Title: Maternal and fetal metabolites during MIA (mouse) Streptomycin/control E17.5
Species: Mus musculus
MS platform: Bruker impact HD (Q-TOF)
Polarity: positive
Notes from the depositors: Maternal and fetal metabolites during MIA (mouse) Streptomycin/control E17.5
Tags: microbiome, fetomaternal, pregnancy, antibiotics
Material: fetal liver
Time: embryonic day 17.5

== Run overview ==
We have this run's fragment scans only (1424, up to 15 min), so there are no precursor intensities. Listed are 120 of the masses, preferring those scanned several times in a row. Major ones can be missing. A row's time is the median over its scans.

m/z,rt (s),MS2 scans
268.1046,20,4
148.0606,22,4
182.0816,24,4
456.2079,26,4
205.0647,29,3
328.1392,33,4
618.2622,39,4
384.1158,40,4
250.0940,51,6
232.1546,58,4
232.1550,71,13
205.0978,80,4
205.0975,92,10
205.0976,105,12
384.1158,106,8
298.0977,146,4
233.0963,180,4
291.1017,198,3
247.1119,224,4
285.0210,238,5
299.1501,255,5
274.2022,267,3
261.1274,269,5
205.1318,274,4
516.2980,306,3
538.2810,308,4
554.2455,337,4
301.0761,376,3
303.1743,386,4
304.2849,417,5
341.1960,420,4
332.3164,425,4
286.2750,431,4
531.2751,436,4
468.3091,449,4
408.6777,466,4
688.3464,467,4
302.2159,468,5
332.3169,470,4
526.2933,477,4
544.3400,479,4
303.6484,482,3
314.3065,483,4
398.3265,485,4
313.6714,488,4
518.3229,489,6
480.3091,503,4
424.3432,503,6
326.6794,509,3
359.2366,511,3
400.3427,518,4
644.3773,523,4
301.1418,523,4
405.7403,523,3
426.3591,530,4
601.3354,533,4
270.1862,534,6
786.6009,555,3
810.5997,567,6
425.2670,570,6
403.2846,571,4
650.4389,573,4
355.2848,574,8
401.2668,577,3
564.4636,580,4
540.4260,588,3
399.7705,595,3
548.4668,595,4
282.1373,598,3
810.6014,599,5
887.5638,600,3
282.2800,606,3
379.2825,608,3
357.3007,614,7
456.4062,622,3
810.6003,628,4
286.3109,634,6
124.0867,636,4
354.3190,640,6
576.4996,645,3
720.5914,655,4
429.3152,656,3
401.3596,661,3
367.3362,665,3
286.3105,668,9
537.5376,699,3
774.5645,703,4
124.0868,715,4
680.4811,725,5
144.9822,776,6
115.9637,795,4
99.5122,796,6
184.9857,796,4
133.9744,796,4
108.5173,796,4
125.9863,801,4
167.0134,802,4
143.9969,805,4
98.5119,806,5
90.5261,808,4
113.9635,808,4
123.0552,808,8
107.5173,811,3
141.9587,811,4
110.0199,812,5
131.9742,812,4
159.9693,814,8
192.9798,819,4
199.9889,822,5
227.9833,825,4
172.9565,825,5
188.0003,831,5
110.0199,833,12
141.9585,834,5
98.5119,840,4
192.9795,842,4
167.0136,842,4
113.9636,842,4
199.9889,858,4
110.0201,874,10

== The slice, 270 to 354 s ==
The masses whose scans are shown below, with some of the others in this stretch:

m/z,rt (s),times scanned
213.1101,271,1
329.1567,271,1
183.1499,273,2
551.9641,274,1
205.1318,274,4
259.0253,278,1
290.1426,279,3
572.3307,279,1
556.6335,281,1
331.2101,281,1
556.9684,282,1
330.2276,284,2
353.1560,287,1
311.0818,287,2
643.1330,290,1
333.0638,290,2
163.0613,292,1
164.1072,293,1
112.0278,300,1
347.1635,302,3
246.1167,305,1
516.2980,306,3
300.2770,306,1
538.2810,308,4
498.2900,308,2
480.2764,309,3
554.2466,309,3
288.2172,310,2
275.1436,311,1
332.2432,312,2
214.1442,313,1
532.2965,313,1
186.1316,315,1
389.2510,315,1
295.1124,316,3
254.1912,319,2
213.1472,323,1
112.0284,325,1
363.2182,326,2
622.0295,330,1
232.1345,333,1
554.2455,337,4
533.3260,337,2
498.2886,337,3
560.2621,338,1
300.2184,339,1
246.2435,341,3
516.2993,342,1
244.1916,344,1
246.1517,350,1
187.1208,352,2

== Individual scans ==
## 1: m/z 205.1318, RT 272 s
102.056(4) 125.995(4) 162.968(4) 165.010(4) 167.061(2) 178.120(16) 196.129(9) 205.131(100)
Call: Composition C10H18N2NaO+; not identified further. This ion alone may not settle the call.

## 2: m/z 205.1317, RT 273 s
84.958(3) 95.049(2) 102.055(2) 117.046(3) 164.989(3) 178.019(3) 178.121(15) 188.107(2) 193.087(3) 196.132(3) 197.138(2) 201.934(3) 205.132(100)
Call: Composition C10H18N2NaO+; not identified further. This ion alone may not settle the call.

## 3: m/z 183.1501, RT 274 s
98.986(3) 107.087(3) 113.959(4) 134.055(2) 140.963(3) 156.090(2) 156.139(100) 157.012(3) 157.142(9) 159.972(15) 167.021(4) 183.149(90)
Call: Ion C10H19N2O+, likely [M+H]+ of C10H18N2O; structure open. This scan alone may not settle the call.
Fragment ions: m/z 156.139 C9H18NO+ (HCN lost); m/z 183.149 C10H19N2O+ (precursor)

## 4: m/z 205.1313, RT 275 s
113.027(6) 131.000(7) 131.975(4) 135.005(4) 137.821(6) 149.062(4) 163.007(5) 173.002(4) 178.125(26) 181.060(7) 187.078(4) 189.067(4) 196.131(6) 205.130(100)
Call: Comes out with scan 3, and together they fit one molecule, C10H18N2O, as [M+H]+ there and [M+Na]+ here. The ion is then C10H18N2NaO+.

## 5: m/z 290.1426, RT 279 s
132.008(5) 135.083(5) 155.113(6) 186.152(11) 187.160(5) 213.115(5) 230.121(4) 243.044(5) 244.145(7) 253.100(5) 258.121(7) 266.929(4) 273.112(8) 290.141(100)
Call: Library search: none. No confident formula. Losses from the precursor: C2H4O2 to 230.121.

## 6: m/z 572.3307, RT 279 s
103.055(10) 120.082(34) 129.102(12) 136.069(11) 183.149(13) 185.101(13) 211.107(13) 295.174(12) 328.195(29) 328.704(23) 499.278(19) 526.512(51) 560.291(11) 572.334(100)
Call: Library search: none. No confident formula. Low-mass fragments fit 103.055 C8H7+.

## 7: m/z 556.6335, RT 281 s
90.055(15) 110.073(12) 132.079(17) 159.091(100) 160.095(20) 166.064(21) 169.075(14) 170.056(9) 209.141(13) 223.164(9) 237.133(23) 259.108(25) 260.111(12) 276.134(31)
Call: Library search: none. No confident formula. Low-mass fragments fit 90.055 C3H8NO2+.

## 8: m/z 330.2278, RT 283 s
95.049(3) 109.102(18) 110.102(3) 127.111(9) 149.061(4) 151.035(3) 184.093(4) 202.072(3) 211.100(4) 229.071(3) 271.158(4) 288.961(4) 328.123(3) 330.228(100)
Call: Ion formula probably C17H32NO5+.

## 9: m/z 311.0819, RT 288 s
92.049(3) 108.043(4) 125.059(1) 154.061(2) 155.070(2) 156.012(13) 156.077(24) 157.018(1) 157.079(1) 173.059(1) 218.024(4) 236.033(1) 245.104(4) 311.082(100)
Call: [M+H]+, C12H14N4O4S, c1cc(N)ccc1S(=O)(=O)Nc1cc(OC)nc(OC)n1, Sulfadimethoxine [level 2] Alternative with the same formula: Sulfadoxine (COc1ncnc(NS(=O)(=O)c2ccc(N)cc2)c1OC). Belongs to Benzene and substituted derivatives.
Fragment ions: m/z 92.049 C6H6N+; m/z 108.043 C6H6NO+; m/z 154.061 C6H8N3O2+; m/z 155.070 C8H11O3+; m/z 156.012 C6H6NO2S+; m/z 156.077 C6H10N3O2+; m/z 218.024 C6H8N3O4S+ (C6H7N lost); m/z 245.104 C12H13N4O2+ (H2O2S lost); m/z 311.082 C12H15N4O4S+ (precursor)

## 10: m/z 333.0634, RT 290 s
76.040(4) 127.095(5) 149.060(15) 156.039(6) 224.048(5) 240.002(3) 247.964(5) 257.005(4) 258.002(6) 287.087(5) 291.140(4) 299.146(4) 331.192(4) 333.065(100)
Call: Comes out with scan 9, and together they fit one molecule, C12H14N4O4S, as [M+H]+ there and [M+Na]+ here. So this ion is probably C12H14N4NaO4S+.

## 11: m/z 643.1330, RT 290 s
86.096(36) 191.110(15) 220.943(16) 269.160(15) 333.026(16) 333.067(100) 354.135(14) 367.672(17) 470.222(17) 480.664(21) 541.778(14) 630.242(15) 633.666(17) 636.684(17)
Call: Ion formula probably C24H28N8NaO8S2+. This ion alone may not settle the call.

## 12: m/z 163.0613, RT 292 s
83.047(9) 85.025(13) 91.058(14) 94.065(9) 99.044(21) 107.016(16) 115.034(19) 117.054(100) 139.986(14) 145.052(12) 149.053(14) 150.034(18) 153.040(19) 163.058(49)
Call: Ion formula probably C6H11O5+.

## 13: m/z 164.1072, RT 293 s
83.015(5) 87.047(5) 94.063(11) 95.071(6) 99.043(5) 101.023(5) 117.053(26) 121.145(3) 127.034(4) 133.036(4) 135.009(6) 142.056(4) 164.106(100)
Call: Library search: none. No confident formula.

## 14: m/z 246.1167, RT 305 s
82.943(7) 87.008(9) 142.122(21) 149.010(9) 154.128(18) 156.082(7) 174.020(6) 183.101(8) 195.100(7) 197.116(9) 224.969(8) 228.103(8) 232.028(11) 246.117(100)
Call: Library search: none. No confident formula. Low-mass fragments fit 87.008 C3H3O3+.

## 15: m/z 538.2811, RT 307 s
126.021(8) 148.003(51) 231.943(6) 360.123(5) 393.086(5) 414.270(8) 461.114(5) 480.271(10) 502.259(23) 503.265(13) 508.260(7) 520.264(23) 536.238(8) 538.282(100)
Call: Tentatively Taurocholic acid, CC(CCC(=O)NCCS(=O)(=O)O)C1CCC2C3C(O)CC4CC(O)CCC4(C)C3CC(O)C12C or a related isomer (C26H45NO7S, [M+Na]+). Class: Steroids and steroid derivatives.
Fragment ions: m/z 126.021 C2H8NO3S+; m/z 414.270 C22H40NO4S+; m/z 480.271 C24H43NNaO5S+ (C2H2O2 lost); m/z 538.282 C26H45NNaO7S+ (precursor)

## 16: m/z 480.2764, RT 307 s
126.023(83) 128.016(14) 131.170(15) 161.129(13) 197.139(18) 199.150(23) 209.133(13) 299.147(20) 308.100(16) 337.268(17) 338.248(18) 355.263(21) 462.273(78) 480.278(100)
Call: Composition C26H42NO5S+; not identified further. Class: Steroids and steroid derivatives. This scan alone may not settle the call.
Fragment ions: m/z 126.023 C2H8NO3S+; m/z 128.016 C5H6NOS+; m/z 199.150 C12H23S+; m/z 209.133 C16H17+; m/z 355.263 C24H35O2+; m/z 480.278 C26H42NO5S+ (precursor)

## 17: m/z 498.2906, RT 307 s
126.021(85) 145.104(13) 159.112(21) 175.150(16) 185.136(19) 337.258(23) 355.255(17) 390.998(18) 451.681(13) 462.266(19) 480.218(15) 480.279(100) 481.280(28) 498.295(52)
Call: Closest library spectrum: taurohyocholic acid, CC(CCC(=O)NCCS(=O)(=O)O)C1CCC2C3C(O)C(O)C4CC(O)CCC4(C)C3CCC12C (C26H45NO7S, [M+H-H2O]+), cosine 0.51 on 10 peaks; too weak to name it. No confident formula. Losses from the precursor: H2O to 480.279, 2 H2O to 462.266.

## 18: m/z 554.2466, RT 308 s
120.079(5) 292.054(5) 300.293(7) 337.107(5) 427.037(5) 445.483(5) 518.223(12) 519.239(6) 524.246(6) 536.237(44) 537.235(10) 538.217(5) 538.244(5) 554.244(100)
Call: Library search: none. No confident formula. Losses from the precursor: H2O to 536.237, 2 H2O to 518.223.

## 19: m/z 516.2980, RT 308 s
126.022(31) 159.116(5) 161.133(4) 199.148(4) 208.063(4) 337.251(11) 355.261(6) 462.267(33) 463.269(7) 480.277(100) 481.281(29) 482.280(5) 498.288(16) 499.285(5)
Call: Appears at about the same time as scan 15, and together they fit one molecule, C26H45NO7S, as [M+Na]+ there and [M+H]+ here. From this scan alone: Tentative: taurohyocholic acid (C26H45NO7S, [M+H]+), CC(CCC(=O)NCCS(=O)(=O)O)C1CCC2C3C(O)C(O)C4CC(O)CCC4(C)C3CCC12C, or a close isomer. Compound class: Lipids and lipid-like molecules > Steroids and steroid derivatives.
Fragment ions: m/z 126.022 C2H8NO3S+; m/z 337.251 C24H33O+; m/z 355.261 C24H35O2+; m/z 462.267 C26H40NO4S+ (3 H2O lost); m/z 480.277 C26H42NO5S+ (2 H2O lost); m/z 498.288 C26H44NO6S+ (H2O lost)

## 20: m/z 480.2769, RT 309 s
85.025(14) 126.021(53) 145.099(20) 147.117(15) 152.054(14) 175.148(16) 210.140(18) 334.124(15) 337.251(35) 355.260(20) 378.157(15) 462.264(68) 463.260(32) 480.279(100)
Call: Ion formula probably C26H42NO5S+. Class: Steroids and steroid derivatives. May be an in-source fragment.
Fragment ions: m/z 126.021 C2H8NO3S+; m/z 147.117 C11H15+; m/z 175.148 C13H19+; m/z 337.251 C24H33O+; m/z 355.260 C24H35O2+; m/z 462.264 C26H40NO4S+ (H2O lost); m/z 480.279 C26H42NO5S+ (precursor)

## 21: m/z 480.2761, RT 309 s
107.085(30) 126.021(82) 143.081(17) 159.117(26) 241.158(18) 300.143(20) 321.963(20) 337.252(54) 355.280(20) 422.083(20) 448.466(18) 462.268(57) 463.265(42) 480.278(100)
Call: Composition C26H42NO5S+; not identified further. Class: Steroids and steroid derivatives. This scan alone may not settle the call.
Fragment ions: m/z 107.085 C8H11+; m/z 126.021 C2H8NO3S+; m/z 159.117 C12H15+; m/z 241.158 C17H21O+; m/z 337.252 C24H33O+; m/z 462.268 C26H40NO4S+ (H2O lost); m/z 480.278 C26H42NO5S+ (precursor)

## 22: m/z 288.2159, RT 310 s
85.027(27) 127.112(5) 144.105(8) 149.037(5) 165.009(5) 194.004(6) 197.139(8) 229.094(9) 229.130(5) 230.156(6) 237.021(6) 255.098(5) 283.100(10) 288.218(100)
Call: Ion formula probably C15H30NO4+. This scan alone may not settle the call.

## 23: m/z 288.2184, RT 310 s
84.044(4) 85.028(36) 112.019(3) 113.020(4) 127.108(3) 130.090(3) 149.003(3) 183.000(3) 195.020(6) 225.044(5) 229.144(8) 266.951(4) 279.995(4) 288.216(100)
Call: Composition C15H30NO4+; not identified further. Class: Fatty Acyls.
Fragment ions: m/z 84.044 C4H6NO+; m/z 85.028 C4H5O2+; m/z 229.144 C12H21O4+ (C3H9N lost); m/z 288.216 C15H30NO4+ (precursor)

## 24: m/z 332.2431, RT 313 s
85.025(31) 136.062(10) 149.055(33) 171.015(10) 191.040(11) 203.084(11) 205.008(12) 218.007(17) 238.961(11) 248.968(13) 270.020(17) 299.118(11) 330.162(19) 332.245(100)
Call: Ion formula probably C17H34NO5+. This scan alone may not settle the call. Much of the strong signal is not assigned to this ion.

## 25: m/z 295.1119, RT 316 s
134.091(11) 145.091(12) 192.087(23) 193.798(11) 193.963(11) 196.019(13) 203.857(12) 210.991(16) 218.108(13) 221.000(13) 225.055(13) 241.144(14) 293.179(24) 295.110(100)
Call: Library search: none. No confident formula.

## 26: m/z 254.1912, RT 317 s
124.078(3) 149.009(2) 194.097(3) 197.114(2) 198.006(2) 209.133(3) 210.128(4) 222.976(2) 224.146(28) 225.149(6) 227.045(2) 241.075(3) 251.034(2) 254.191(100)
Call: Ion formula probably C18H24N+.

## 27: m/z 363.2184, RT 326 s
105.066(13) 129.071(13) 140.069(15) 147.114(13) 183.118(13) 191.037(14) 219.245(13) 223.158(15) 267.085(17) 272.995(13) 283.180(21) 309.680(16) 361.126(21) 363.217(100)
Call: Ion formula probably C21H31O5+. This scan alone may not settle the call. Much of the strong signal is not assigned to this ion.

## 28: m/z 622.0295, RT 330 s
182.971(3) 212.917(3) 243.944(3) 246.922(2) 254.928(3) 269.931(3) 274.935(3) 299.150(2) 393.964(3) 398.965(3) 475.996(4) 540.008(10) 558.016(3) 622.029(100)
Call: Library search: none. No confident formula. Losses from the precursor: CH2O2 + H2O to 558.016.

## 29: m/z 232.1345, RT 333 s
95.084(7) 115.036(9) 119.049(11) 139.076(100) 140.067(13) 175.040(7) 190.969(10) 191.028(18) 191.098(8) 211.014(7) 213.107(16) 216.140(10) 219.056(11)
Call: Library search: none. Candidate ion formulas, none certain: C14H18NO2+ 0.58. Top candidate: [M+H]+ of C14H17NO2. Assuming C14H18NO2+: peaks explained: 139.076 C8H11O2+, 119.049 C8H7O+.

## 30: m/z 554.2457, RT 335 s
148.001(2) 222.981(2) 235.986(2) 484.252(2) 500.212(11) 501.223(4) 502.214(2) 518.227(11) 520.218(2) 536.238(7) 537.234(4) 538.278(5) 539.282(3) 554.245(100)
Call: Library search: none. No confident formula. Losses from the precursor: H2O to 536.238, 2 H2O to 518.227, 3 H2O to 500.212.

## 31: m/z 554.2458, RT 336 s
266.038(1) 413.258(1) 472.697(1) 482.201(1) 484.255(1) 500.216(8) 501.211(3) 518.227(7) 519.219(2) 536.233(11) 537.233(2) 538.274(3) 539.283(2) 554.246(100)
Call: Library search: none. Candidate ion formulas, none certain: C27H37N3NaO8+ 0.21; C27H35F3N3O6+ 0.11. Losses from the precursor: H2O to 536.233, 2 H2O to 518.227, 3 H2O to 500.216.

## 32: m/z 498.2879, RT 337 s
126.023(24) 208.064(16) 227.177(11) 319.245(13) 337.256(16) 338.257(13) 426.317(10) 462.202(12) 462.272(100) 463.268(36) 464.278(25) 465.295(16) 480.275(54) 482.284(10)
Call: Composition C26H44NO6S+; not identified further. May be an in-source fragment.

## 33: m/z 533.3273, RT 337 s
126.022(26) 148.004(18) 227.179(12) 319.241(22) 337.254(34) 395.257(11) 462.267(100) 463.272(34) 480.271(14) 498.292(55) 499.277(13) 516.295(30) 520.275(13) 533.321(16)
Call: Likely Taurocholic acid, CC(CCC(=O)NCCS(=O)(=O)O)C1CCC2C3C(O)CC4CC(O)CCC4(C)C3CC(O)C12C or a close isomer (C26H45NO7S, [M+NH4]+). Class: Steroids and steroid derivatives.
Candidates for C26H45NO7S [M+NH4]+, with the chance of each: 0.48 Taurocholic acid, CC(CCC(=O)NCCS(=O)(=O)O)C1CCC2C3C(O)CC4CC(O)CCC4(C)C3CC(O)C12C; 0.15 CC(CCC(=O)NCCS(=O)(=O)O)C1CCC2C3(O)CCC4CC(O)CCC4(C)C3CC(O)C12C; 0.05 CC1CC(O)CC2CC(O)C3C(CC(O)C4(C)C(C(C)CCC(=O)NCCS(=O)(=O)O)CCC34)C12; 0.04 CC(CCC(=O)NCCS(=O)(=O)O)C1CCC2C3CC(O)C4CC(O)CCC4(C)C3CC(O)C12C; 0.04 CC(CCC(=O)NCCS(=O)(=O)O)C1CCC2C3C(O)CC4CC(O)CCC4(C)C3(O)CCC12C; 0.24 other
Fragment ions: m/z 126.022 C2H8NO3S+; m/z 227.179 C17H23+; m/z 395.257 C18H39N2O5S+; m/z 462.267 C26H40NO4S+; m/z 498.292 C26H44NO6S+ (H2O + NH3 lost); m/z 516.295 C26H46NO7S+ (NH3 lost); m/z 533.321 C26H49N2O7S+ (precursor)

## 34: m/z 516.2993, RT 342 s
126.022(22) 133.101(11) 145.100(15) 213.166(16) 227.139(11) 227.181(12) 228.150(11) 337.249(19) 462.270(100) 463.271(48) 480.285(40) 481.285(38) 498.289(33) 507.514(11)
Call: Appears at about the same time as scan 33, and the two masses fit one molecule, C26H45NO7S, as [M+NH4]+ there and [M+H]+ here. So this ion is probably C26H46NO7S+.
Fragment ions: m/z 126.022 C2H8NO3S+; m/z 133.101 C10H13+; m/z 145.100 C11H13+; m/z 213.166 C13H25S+; m/z 462.270 C26H40NO4S+ (3 H2O lost); m/z 498.289 C26H44NO6S+ (H2O lost)

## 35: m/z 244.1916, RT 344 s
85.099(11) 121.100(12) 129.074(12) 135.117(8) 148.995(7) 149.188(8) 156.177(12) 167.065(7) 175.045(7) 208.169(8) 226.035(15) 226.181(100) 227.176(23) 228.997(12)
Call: Ion formula probably C13H26NO3+.
Fragment ions: m/z 121.100 C9H13+; m/z 135.117 C10H15+; m/z 208.169 C13H22NO+ (2 H2O lost); m/z 226.181 C13H24NO2+ (H2O lost)

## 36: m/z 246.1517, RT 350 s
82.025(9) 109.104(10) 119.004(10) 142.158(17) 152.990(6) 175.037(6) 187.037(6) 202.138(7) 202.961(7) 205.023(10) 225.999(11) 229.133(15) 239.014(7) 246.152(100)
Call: Composition C12H24NO2S+; not identified further. This scan alone may not settle the call.

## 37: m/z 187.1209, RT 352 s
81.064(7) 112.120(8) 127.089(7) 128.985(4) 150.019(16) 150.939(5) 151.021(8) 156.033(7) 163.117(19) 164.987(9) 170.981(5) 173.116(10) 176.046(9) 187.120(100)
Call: Ion formula probably C10H16N2Na+. This ion alone may not settle the call.

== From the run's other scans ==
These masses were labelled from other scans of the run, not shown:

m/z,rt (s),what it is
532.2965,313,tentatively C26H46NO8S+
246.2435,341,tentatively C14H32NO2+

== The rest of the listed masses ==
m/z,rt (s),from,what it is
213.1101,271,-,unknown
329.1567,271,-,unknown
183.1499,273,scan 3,probably C10H18N2O [M+H]+
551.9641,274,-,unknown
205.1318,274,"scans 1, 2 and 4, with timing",probably [M+Na]+ of the molecule that gives 183.1499 (C10H18N2O)
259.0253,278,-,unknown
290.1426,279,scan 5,unknown
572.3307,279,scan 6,unknown
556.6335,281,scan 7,unknown
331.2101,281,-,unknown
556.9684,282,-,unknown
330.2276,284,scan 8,tentatively C17H32NO5+
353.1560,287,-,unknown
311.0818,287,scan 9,"putatively Sulfadimethoxine or an isomer, C12H14N4O4S [M+H]+, often an added standard"
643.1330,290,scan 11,tentatively C24H28N8NaO8S2+
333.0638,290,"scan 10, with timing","probably [M+Na]+ of the molecule that gives 311.0818 (putatively Sulfadimethoxine or an isomer), often an added standard"
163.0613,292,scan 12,tentatively C6H11O5+
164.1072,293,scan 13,unknown
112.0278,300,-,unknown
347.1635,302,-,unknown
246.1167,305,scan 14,unknown
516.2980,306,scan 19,"tentatively taurohyocholic acid or an isomer, C26H45NO7S [M+H]+"
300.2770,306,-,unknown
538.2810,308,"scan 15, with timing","tentatively Taurocholic acid or an isomer, C26H45NO7S [M+Na]+, though it may just be [M+Na]+ of the molecule that gives 516.2980 (tentatively taurohyocholic acid or an isomer)"
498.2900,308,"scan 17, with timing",probably [M+H-H2O]+ of the molecule that gives 516.2980 (tentatively taurohyocholic acid or an isomer)
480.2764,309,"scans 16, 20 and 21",probably C26H42NO5S+
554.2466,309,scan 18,unknown
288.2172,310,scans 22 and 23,tentatively C15H30NO4+
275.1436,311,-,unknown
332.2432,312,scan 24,tentatively C17H34NO5+ (the spectrum may be mixed)
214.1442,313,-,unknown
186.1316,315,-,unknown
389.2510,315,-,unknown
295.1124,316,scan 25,unknown
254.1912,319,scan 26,tentatively C18H24N+
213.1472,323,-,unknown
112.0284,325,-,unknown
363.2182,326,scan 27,tentatively C21H31O5+ (the spectrum may be mixed)
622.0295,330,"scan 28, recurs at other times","unknown (perhaps background, or a peak's tail)"
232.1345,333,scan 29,unknown
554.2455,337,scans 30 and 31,unknown
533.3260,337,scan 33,"likely Taurocholic acid or an isomer, C26H45NO7S [M+NH4]+"
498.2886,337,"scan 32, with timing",probably [M+H-H2O]+ of the molecule that gives 533.3260 (likely Taurocholic acid or an isomer)
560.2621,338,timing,probably [M+2Na-H]+ of the molecule that gives 533.3260 (likely Taurocholic acid or an isomer)
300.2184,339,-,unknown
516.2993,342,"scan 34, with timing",probably [M+H]+ of the molecule that gives 533.3260 (likely Taurocholic acid or an isomer)
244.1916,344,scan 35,tentatively C13H26NO3+
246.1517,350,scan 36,probably C12H24NO2S+
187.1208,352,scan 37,tentatively C10H16N2Na+

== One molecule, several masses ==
- At 273 s, 2 masses probably come from one molecule, C10H18N2O: 183.1499 [M+H]+ and 205.1318 [M+Na]+.
- At 287 s, 2 masses probably come from one molecule, putatively Sulfadimethoxine or an isomer (C12H14N4O4S), often an added standard: 311.0818 [M+H]+ and 333.0638 [M+Na]+.
- At 306 s, 2 masses probably come from one molecule, tentatively taurohyocholic acid or an isomer (C26H45NO7S): 516.2980 [M+H]+ and 498.2900 [M+H-H2O]+.
- At 337 s, 4 masses probably come from one molecule, likely Taurocholic acid or an isomer (C26H45NO7S): 533.3260 [M+NH4]+, 516.2993 [M+H]+, 498.2886 [M+H-H2O]+ and 560.2621 [M+2Na-H]+.